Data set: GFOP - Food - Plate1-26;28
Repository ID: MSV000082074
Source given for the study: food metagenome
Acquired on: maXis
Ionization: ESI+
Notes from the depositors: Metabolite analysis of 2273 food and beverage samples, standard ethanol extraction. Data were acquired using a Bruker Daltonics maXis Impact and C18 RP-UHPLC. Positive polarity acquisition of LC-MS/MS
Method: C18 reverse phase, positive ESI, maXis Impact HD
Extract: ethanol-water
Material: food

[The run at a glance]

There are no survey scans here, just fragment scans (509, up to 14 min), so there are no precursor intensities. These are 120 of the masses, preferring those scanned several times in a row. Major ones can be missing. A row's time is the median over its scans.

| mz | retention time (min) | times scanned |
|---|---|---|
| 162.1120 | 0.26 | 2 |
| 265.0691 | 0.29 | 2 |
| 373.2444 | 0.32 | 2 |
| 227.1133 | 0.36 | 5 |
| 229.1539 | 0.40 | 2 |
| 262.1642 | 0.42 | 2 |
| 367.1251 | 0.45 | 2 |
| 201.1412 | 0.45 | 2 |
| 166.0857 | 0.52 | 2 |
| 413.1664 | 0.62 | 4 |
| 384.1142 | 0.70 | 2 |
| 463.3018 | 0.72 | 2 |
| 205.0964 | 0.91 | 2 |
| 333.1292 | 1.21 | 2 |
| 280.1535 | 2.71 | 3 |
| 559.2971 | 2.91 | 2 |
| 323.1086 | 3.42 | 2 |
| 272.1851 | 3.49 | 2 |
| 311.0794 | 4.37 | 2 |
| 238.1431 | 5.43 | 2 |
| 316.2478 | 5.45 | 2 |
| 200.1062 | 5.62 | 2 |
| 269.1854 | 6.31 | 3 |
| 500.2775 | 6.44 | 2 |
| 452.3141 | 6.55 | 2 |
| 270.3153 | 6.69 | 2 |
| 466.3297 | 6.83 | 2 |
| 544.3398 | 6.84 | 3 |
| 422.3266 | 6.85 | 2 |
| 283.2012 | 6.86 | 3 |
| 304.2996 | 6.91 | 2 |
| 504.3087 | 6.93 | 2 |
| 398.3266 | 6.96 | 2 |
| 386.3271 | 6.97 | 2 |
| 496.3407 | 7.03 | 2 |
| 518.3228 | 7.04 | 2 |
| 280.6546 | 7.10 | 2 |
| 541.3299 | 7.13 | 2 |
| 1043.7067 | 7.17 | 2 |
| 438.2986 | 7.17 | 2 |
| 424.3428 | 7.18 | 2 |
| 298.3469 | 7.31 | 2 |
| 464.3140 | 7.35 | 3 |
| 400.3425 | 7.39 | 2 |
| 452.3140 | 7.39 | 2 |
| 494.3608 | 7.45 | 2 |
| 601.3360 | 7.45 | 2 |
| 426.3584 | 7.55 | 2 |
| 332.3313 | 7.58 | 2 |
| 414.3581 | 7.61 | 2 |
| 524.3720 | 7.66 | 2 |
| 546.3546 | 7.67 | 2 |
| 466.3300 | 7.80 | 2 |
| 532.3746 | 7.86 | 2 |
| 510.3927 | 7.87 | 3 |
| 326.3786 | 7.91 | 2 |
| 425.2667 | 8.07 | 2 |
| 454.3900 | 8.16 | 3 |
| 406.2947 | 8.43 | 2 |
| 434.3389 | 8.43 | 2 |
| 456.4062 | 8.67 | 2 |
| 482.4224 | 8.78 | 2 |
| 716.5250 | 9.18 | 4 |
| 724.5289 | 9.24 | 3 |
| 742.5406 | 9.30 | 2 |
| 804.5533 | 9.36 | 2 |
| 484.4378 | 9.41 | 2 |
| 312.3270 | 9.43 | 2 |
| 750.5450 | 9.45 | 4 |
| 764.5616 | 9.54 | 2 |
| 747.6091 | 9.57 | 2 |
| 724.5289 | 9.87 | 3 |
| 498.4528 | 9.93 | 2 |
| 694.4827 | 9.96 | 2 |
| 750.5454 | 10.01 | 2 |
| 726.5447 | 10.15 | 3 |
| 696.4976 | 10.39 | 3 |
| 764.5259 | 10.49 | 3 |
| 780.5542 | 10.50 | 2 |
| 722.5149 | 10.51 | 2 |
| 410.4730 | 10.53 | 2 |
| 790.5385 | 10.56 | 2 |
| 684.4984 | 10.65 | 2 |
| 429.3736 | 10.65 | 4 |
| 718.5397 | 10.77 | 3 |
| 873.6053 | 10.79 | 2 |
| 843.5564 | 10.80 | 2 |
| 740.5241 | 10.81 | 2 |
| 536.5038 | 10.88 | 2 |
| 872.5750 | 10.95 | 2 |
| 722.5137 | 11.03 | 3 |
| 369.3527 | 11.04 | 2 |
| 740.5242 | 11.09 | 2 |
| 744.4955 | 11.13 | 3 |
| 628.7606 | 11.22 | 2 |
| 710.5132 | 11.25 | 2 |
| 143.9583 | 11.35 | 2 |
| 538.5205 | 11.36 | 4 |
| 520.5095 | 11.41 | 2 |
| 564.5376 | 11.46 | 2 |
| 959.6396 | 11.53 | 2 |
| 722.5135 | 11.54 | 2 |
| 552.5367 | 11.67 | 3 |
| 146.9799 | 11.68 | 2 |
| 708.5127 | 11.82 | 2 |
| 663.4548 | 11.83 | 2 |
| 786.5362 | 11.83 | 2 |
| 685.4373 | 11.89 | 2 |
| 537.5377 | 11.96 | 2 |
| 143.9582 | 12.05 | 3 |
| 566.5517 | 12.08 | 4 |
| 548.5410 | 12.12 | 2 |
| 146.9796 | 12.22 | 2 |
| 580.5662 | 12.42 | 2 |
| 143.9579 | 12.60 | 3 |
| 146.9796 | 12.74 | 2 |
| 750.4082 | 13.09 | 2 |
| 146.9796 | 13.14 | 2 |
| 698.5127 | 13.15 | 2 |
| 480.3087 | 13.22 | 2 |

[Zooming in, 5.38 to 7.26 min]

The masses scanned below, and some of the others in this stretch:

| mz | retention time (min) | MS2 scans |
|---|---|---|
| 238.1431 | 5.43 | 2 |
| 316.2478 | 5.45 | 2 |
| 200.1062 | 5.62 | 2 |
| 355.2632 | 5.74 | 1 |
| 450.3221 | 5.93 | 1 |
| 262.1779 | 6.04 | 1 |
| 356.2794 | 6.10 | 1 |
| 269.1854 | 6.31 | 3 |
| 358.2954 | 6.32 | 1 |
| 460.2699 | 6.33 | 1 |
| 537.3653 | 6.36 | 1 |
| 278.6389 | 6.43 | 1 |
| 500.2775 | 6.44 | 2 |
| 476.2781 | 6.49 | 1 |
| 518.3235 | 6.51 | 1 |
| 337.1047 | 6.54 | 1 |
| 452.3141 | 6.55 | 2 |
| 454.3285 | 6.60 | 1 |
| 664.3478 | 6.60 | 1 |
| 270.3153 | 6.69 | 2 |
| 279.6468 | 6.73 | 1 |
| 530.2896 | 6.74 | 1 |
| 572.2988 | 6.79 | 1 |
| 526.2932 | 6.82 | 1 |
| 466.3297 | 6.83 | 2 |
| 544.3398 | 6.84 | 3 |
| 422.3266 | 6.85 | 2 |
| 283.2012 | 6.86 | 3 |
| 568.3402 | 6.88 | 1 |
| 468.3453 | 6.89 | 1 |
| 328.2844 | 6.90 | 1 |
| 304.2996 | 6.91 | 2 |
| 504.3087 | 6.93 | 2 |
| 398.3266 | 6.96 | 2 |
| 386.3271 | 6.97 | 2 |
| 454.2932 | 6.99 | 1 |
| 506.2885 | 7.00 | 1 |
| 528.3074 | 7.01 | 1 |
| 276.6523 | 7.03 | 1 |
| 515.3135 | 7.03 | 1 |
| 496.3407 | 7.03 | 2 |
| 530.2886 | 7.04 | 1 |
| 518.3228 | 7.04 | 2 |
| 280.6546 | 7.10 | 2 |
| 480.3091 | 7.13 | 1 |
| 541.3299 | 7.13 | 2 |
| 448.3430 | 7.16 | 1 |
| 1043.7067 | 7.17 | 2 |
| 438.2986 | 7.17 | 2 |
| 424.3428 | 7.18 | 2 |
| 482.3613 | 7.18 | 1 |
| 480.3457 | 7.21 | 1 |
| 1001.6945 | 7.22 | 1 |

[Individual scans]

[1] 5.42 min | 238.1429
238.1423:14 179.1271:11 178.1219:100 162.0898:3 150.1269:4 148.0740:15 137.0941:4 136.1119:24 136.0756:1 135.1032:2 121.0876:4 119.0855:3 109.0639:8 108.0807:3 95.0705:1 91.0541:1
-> Ion C13H20NO3+, likely [M+H]+ of C13H19NO3; structure open. Estimated probability 0.86.
Peak formulas, by exact mass: 238.1423 C13H20NO3+ (precursor); 178.1219 C11H16NO+ (C2H4O2 lost); 150.1269 C10H16N+ (C3H4O3 lost); 136.1119 C9H14N+; 109.0639 C7H9O+

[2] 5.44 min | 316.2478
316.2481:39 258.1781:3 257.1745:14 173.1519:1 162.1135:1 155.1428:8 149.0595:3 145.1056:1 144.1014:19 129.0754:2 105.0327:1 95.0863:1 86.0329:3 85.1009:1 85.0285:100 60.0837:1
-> C17H33NO4, seen as [M+H]+: CAR 10:0. Belongs to acylcarnitine.
Peak formulas, by exact mass: 316.2481 C17H34NO4+ (precursor); 257.1745 C14H25O4+ (C3H9N lost); 155.1428 C10H19O+; 144.1014 C7H14NO2+; 95.0863 C7H11+; 85.1009 C6H13+; 85.0285 C4H5O2+

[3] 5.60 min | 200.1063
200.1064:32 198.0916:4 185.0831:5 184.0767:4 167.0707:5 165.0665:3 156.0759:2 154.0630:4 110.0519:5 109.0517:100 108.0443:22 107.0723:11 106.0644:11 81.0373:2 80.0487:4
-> Tentatively 3-(4-methylanilino)phenol, Cc1ccc(Nc2cccc(O)c2)cc1 or a related isomer (C13H13NO, [M+H]+). Estimated probability 0.50. Class: Benzene and substituted derivatives.
Peak formulas, by exact mass: 200.1064 C13H14NO+ (precursor); 108.0443 C6H6NO+ (C7H8 lost); 106.0644 C7H8N+ (C6H6O lost)

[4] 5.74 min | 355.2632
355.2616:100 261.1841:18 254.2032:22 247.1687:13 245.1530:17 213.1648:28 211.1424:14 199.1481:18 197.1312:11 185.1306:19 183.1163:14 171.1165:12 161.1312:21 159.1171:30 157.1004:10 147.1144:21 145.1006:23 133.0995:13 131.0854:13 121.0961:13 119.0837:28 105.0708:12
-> The ion is C24H35O2+. Estimated probability 1.00. Class: Steroids and steroid derivatives.
Peak formulas, by exact mass: 355.2616 C24H35O2+ (precursor); 261.1841 C17H25O2+ (C7H10 lost); 247.1687 C16H23O2+; 245.1530 C16H21O2+; 213.1648 C16H21+; 199.1481 C15H19+; 197.1312 C15H17+; 185.1306 C14H17+; 183.1163 C14H15+; 171.1165 C13H15+; 161.1312 C12H17+; 159.1171 C12H15+; 157.1004 C12H13+; 145.1006 C11H13+; 131.0854 C10H11+; 105.0708 C8H9+

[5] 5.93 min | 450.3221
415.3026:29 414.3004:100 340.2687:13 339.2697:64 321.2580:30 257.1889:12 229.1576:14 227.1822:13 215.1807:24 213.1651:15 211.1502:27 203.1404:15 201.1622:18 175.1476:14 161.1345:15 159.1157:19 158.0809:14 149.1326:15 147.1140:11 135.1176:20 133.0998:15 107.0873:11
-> Putatively glycodeoxycholic acid (C26H43NO5, [M+H]+): CC(CCC(=O)NCC(=O)O)C1CCC2C3CCC4CC(O)CCC4(C)C3CC(O)C12C. Compound class: Lipids and lipid-like molecules / Steroids and steroid derivatives.
Peak formulas, by exact mass: 414.3004 C26H40NO3+ (2 H2O lost); 339.2697 C24H35O+; 321.2580 C24H33+; 257.1889 C18H25O+; 229.1576 C16H21O+; 215.1807 C16H23+; 213.1651 C16H21+; 201.1622 C15H21+; 175.1476 C13H19+; 159.1157 C12H15+; 158.0809 C7H12NO3+ (*C(C)CCC(=O)NCC(=O)O); 149.1326 C11H17+; 135.1176 C10H15+; 133.0998 C10H13+

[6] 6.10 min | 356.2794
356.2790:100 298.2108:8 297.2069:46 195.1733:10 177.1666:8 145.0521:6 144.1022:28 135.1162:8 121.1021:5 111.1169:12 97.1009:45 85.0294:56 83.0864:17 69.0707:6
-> Lipid: CAR 13:1 (C20H37NO4, [M+H]+).
Peak formulas, by exact mass: 356.2790 C20H38NO4+ (precursor); 297.2069 C17H29O4+ (C3H9N lost); 195.1733 C13H23O+; 144.1022 C7H14NO2+; 135.1162 C10H15+; 121.1021 C9H13+; 111.1169 C8H15+; 97.1009 C7H13+; 85.0294 C4H5O2+; 83.0864 C6H11+; 69.0707 C5H9+

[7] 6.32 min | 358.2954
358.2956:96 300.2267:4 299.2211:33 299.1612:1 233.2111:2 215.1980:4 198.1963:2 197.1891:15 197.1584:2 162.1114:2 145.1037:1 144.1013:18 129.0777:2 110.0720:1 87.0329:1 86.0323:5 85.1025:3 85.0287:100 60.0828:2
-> Lipid: CAR 13:0 (C20H39NO4, [M+H]+). Branching and the place of the chain on the backbone are not determined.
Peak formulas, by exact mass: 358.2956 C20H40NO4+ (precursor); 299.2211 C17H31O4+ (C3H9N lost); 197.1891 C13H25O+; 144.1013 C7H14NO2+; 85.0287 C4H5O2+

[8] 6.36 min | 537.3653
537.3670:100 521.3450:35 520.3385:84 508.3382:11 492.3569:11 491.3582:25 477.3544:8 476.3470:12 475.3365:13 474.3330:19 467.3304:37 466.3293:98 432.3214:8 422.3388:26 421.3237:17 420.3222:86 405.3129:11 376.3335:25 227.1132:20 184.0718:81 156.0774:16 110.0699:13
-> Mass differences fit NH3 to 520.3385, CH2O2 to 491.3582. Formula candidates: C28H49N4O6+, score 0.67. The first would be C28H48N4O6 as [M+H]+. Under C28H49N4O6+: peaks explained: 520.3385 C28H46N3O6+, 508.3382 C27H46N3O6+, 491.3582 C27H47N4O4+, 476.3470 C27H46N3O4+, 474.3330 C27H44N3O4+, 432.3214 C25H42N3O3+, 422.3388 C24H44N3O3+, 420.3222 C24H42N3O3+, 376.3335 C23H42N3O+, 227.1132 C9H15N4O3+, 110.0699 C5H8N3+.

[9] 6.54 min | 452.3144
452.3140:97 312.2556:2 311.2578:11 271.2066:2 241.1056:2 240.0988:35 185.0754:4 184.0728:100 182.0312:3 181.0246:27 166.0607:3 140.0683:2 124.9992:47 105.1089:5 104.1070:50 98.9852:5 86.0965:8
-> A weak lead: LPC O-14:1, C22H46NO6P, [M+H]+. Estimated probability 0.61.
Peak formulas, by exact mass: 452.3140 C22H47NO6P+ (precursor); 311.2578 C19H35O3+; 240.0988 C8H19NO5P+; 181.0246 C5H10O5P+; 124.9992 C2H6O4P+; 104.1070 C5H14NO+; 98.9852 H4O4P+; 86.0965 C5H12N+

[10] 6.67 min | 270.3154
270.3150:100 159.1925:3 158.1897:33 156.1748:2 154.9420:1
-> Likely Dimethyldioctylammonium, CCCCCCCC[N+](C)(C)CCCCCCCC (C18H40N, [M]+). Estimated probability 0.83. Class: Organonitrogen compounds.
Peak formulas, by exact mass: 270.3150 C18H40N+ (precursor); 158.1897 C10H24N+; 156.1748 C10H22N+
Possible structures for C18H40N [M]+ (probability): Dimethyldioctylammonium, CCCCCCCC[N+](C)(C)CCCCCCCC 0.83; other 0.17

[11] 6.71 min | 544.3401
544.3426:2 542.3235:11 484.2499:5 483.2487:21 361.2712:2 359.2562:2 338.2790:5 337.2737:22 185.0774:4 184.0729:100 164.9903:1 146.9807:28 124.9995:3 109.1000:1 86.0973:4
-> Likely the lipid LPC 20:4 (C28H50NO7P, [M+H]+). Estimated probability 0.71.
Peak formulas, by exact mass: 544.3426 C28H51NO7P+ (precursor); 337.2737 C21H37O3+

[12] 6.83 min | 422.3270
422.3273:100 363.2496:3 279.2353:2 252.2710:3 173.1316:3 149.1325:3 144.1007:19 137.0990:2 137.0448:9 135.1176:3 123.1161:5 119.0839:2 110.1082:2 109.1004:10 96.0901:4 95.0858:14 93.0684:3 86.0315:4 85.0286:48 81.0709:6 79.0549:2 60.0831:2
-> acylcarnitine; CAR 18:3; C25H43NO4; [M+H]+.
Peak formulas, by exact mass: 422.3273 C25H44NO4+ (precursor); 363.2496 C22H35O4+ (C3H9N lost); 173.1316 C13H17+; 149.1325 C11H17+; 144.1007 C7H14NO2+; 135.1176 C10H15+; 123.1161 C9H15+; 109.1004 C8H13+; 95.0858 C7H11+; 93.0684 C7H9+; 85.0286 C4H5O2+; 81.0709 C6H9+; 79.0549 C6H7+

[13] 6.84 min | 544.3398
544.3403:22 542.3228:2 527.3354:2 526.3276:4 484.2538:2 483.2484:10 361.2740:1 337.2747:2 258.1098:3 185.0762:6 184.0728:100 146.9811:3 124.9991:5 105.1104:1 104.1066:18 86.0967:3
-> Likely the lipid LPC 20:4 (C28H50NO7P, [M+H]+). Estimated probability 0.88.
Peak formulas, by exact mass: 544.3403 C28H51NO7P+ (precursor); 526.3276 C28H49NO6P+ (H2O lost); 124.9991 C2H6O4P+; 104.1066 C5H14NO+

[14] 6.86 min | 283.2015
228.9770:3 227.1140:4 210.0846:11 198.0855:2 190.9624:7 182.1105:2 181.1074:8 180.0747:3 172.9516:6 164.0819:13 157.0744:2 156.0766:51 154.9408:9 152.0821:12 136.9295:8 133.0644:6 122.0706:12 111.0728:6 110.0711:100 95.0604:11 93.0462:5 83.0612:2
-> By mass alone: 95.0604 C5H7N2+. Formula candidates: C15H27N2O3+, score 0.33.

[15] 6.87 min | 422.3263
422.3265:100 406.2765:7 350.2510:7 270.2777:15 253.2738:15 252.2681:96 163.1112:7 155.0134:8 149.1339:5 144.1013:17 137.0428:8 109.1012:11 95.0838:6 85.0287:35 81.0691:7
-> Best ion formula, uncertain: C25H44NO4+. Estimated probability 0.88.
Peak formulas, by exact mass: 422.3265 C25H44NO4+ (precursor); 270.2777 C17H36NO+; 252.2681 C17H34N+; 163.1112 C11H15O+; 144.1013 C7H14NO2+; 109.1012 C8H13+; 85.0287 C4H5O2+; 81.0691 C6H9+

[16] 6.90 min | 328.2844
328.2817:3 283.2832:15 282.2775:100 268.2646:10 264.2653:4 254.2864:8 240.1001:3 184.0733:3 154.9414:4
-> Ion C19H38NO3+, likely [M+H]+ of C19H37NO3; structure open. Estimated probability 0.91.
Peak formulas, by exact mass: 328.2817 C19H38NO3+ (precursor); 282.2775 C18H36NO+ (CH2O2 lost); 268.2646 C17H34NO+ (C2H4O2 lost)

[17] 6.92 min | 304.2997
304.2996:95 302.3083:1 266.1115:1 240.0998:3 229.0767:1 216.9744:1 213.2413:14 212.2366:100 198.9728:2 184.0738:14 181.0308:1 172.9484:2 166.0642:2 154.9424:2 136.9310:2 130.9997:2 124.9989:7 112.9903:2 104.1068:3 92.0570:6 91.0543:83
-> Likely Benzododecinium, CCCCCCCCCCCC[N+](C)(C)Cc1ccccc1 or a close isomer (C21H38N, [M]+). Estimated probability 0.90. Class: Benzene and substituted derivatives. A better scan would help confirm this.
Peak formulas, by exact mass: 304.2996 C21H38N+ (precursor); 212.2366 C14H30N+ (C7H8 lost); 91.0543 C7H7+

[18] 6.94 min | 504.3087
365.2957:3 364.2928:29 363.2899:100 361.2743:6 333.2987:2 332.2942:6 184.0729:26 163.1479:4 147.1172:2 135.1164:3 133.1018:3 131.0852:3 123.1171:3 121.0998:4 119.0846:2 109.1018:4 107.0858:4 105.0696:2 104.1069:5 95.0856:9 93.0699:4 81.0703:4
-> The ion is C25H47NO7P+. Estimated probability 1.00. Class: Glycerophospholipids.
Peak formulas, by exact mass: 363.2899 C23H39O3+; 361.2743 C23H37O3+; 332.2942 C22H38NO+; 109.1018 C8H13+; 104.1069 C5H14NO+; 95.0856 C7H11+; 93.0699 C7H9+

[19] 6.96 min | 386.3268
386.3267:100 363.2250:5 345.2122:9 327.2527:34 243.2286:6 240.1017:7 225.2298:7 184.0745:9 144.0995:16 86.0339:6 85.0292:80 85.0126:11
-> Mass differences fit C3H9N to 327.2527. Formula candidates: C22H44NO4+, score 0.73. The first would be C22H43NO4 as [M+H]+. Under C22H44NO4+: assigned product ions: 327.2527 C19H35O4+, 85.0292 C4H5O2+.

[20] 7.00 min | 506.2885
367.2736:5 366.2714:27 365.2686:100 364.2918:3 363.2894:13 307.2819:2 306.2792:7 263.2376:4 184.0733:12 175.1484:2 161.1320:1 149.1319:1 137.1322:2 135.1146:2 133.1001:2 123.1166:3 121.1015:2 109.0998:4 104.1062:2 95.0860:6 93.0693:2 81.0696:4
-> The ion is C24H45NO8P+. Estimated probability 0.93. Class: Glycerophospholipids.
Peak formulas, by exact mass: 365.2686 C22H37O4+; 363.2894 C23H39O3+; 306.2792 C20H36NO+; 263.2376 C18H31O+; 109.0998 C8H13+; 95.0860 C7H11+

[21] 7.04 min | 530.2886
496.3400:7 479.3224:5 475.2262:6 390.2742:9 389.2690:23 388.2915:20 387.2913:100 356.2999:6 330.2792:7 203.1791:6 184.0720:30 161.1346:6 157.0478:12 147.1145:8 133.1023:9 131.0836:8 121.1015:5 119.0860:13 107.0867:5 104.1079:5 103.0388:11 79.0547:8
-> Best ion formula, uncertain: C26H45NO8P+. Estimated probability 0.87. Class: Glycerophospholipids.
Peak formulas, by exact mass: 389.2690 C24H37O4+; 387.2913 C25H39O3+; 330.2792 C22H36NO+; 203.1791 C15H23+; 121.1015 C9H13+; 119.0860 C9H11+; 104.1079 C5H14NO+; 103.0388 C4H7O3+; 79.0547 C6H7+

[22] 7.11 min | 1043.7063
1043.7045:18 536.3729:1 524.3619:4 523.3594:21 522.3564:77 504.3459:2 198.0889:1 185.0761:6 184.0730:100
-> The ion is C52H105N2O14P2+. Estimated probability 0.90. Class: Glycerophospholipids.

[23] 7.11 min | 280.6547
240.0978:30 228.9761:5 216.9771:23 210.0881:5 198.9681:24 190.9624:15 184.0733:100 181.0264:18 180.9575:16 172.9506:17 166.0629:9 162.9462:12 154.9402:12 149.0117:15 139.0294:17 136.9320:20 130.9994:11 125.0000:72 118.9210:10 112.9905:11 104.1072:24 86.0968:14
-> Reads as inorganic or metal-containing ion. A better scan would help confirm this. Estimated probability 0.61.

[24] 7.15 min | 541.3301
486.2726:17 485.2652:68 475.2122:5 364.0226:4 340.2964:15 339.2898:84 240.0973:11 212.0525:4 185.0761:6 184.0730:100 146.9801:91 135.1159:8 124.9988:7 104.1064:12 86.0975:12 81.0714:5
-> Mass differences fit C4H8 to 485.2652. By mass alone: 104.1064 C5H14NO+, 86.0975 C5H12N+. Formula candidates: C28H49N2O6S+, score 0.11.

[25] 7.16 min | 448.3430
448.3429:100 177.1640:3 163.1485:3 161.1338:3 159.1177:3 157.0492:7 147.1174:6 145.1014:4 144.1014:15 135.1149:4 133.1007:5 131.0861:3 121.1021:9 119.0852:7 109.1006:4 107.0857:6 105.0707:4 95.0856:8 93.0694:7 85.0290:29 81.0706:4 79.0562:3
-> [M+H]+ of CAR 20:4, C27H45NO4; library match, given at the level the spectrum supports. Class: acylcarnitine.
Peak formulas, by exact mass: 448.3429 C27H46NO4+ (precursor); 177.1640 C13H21+; 157.0492 C7H9O4+; 147.1174 C11H15+; 145.1014 C11H13+; 144.1014 C7H14NO2+; 133.1007 C10H13+; 131.0861 C10H11+; 121.1021 C9H13+; 119.0852 C9H11+; 109.1006 C8H13+; 107.0857 C8H11+; 105.0707 C8H9+; 95.0856 C7H11+; 93.0694 C7H9+; 85.0290 C4H5O2+; 81.0706 C6H9+

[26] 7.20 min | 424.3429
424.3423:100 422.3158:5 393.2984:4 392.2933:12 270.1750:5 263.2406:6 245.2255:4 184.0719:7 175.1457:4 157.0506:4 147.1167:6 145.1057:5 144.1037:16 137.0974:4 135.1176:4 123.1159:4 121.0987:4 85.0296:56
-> The ion is C25H46NO4+. A better scan would help confirm this.

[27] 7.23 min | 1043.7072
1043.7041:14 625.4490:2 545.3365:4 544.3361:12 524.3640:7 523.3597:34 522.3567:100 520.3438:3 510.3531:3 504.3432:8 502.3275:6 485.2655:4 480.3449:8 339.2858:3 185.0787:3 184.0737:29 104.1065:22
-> The ion is C52H105N2O14P2+. Some main peaks are unassigned, so the spectrum may be mixed.

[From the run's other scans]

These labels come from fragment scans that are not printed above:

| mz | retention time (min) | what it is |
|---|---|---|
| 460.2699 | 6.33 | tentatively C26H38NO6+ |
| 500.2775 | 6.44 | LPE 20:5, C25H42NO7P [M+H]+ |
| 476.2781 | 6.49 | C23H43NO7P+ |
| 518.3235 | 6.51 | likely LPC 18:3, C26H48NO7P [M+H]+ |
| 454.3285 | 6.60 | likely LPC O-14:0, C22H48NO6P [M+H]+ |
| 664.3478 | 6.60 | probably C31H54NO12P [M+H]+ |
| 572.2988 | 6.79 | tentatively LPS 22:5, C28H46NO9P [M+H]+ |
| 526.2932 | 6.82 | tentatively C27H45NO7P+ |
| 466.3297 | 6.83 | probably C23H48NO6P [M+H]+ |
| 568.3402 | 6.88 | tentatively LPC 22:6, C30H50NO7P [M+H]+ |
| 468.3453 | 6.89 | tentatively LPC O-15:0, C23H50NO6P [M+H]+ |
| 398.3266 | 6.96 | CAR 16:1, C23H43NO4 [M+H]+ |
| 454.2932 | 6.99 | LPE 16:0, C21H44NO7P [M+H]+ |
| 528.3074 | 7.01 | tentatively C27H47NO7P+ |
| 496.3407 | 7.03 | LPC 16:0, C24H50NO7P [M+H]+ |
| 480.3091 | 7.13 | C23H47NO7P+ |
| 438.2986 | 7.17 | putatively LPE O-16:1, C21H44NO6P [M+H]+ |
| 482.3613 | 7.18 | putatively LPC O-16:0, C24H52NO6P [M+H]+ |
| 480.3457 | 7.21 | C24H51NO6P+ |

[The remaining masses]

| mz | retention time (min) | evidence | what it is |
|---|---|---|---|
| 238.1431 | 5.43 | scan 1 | probably C13H19NO3 [M+H]+ |
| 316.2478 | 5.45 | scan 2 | putatively CAR 10:0, C17H33NO4 [M+H]+ |
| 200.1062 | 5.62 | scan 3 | tentatively 3-(4-methylanilino)phenol or an isomer, C13H13NO [M+H]+ |
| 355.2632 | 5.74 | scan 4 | C24H35O2+ |
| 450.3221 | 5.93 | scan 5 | putatively glycodeoxycholic acid, C26H43NO5 [M+H]+ |
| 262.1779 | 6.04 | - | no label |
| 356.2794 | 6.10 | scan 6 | CAR 13:1, C20H37NO4 [M+H]+ |
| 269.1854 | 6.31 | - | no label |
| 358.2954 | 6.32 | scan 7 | CAR 13:0, C20H39NO4 [M+H]+ |
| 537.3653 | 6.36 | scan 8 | no label |
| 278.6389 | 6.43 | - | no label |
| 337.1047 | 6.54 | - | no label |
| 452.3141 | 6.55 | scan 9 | tentatively LPC O-14:1, C22H46NO6P [M+H]+ |
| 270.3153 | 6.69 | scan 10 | likely Dimethyldioctylammonium, C18H40N [M]+, usually a lab contaminant |
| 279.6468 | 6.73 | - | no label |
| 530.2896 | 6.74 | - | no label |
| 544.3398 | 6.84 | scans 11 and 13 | likely LPC 20:4, C28H50NO7P [M+H]+ |
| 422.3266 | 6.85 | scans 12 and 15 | CAR 18:3, C25H43NO4 [M+H]+ |
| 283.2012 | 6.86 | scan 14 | no label |
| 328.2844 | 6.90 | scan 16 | probably C19H37NO3 [M+H]+ |
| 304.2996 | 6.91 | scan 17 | likely Benzododecinium or an isomer, C21H38N [M]+, usually a lab contaminant |
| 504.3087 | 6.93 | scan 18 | C25H47NO7P+ |
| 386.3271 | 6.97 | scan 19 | no label |
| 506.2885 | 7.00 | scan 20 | C24H45NO8P+ |
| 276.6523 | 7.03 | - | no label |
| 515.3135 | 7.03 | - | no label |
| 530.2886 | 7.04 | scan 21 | tentatively C26H45NO8P+ |
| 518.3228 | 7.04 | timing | probably [M+Na]+ of the molecule that gives 496.3407 (LPC 16:0) |
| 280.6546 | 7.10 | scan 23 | probably an inorganic or metal-containing ion |
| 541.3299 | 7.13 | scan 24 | no label |
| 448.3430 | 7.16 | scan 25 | putatively CAR 20:4, C27H45NO4 [M+H]+ |
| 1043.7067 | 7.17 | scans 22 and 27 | C52H105N2O14P2+ |
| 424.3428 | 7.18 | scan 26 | probably C25H46NO4+ |
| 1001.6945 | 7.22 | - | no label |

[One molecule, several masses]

- At 7.03 min, 2 masses probably come from one molecule, LPC 16:0 (C24H50NO7P): 496.3407 [M+H]+ and 518.3228 [M+Na]+.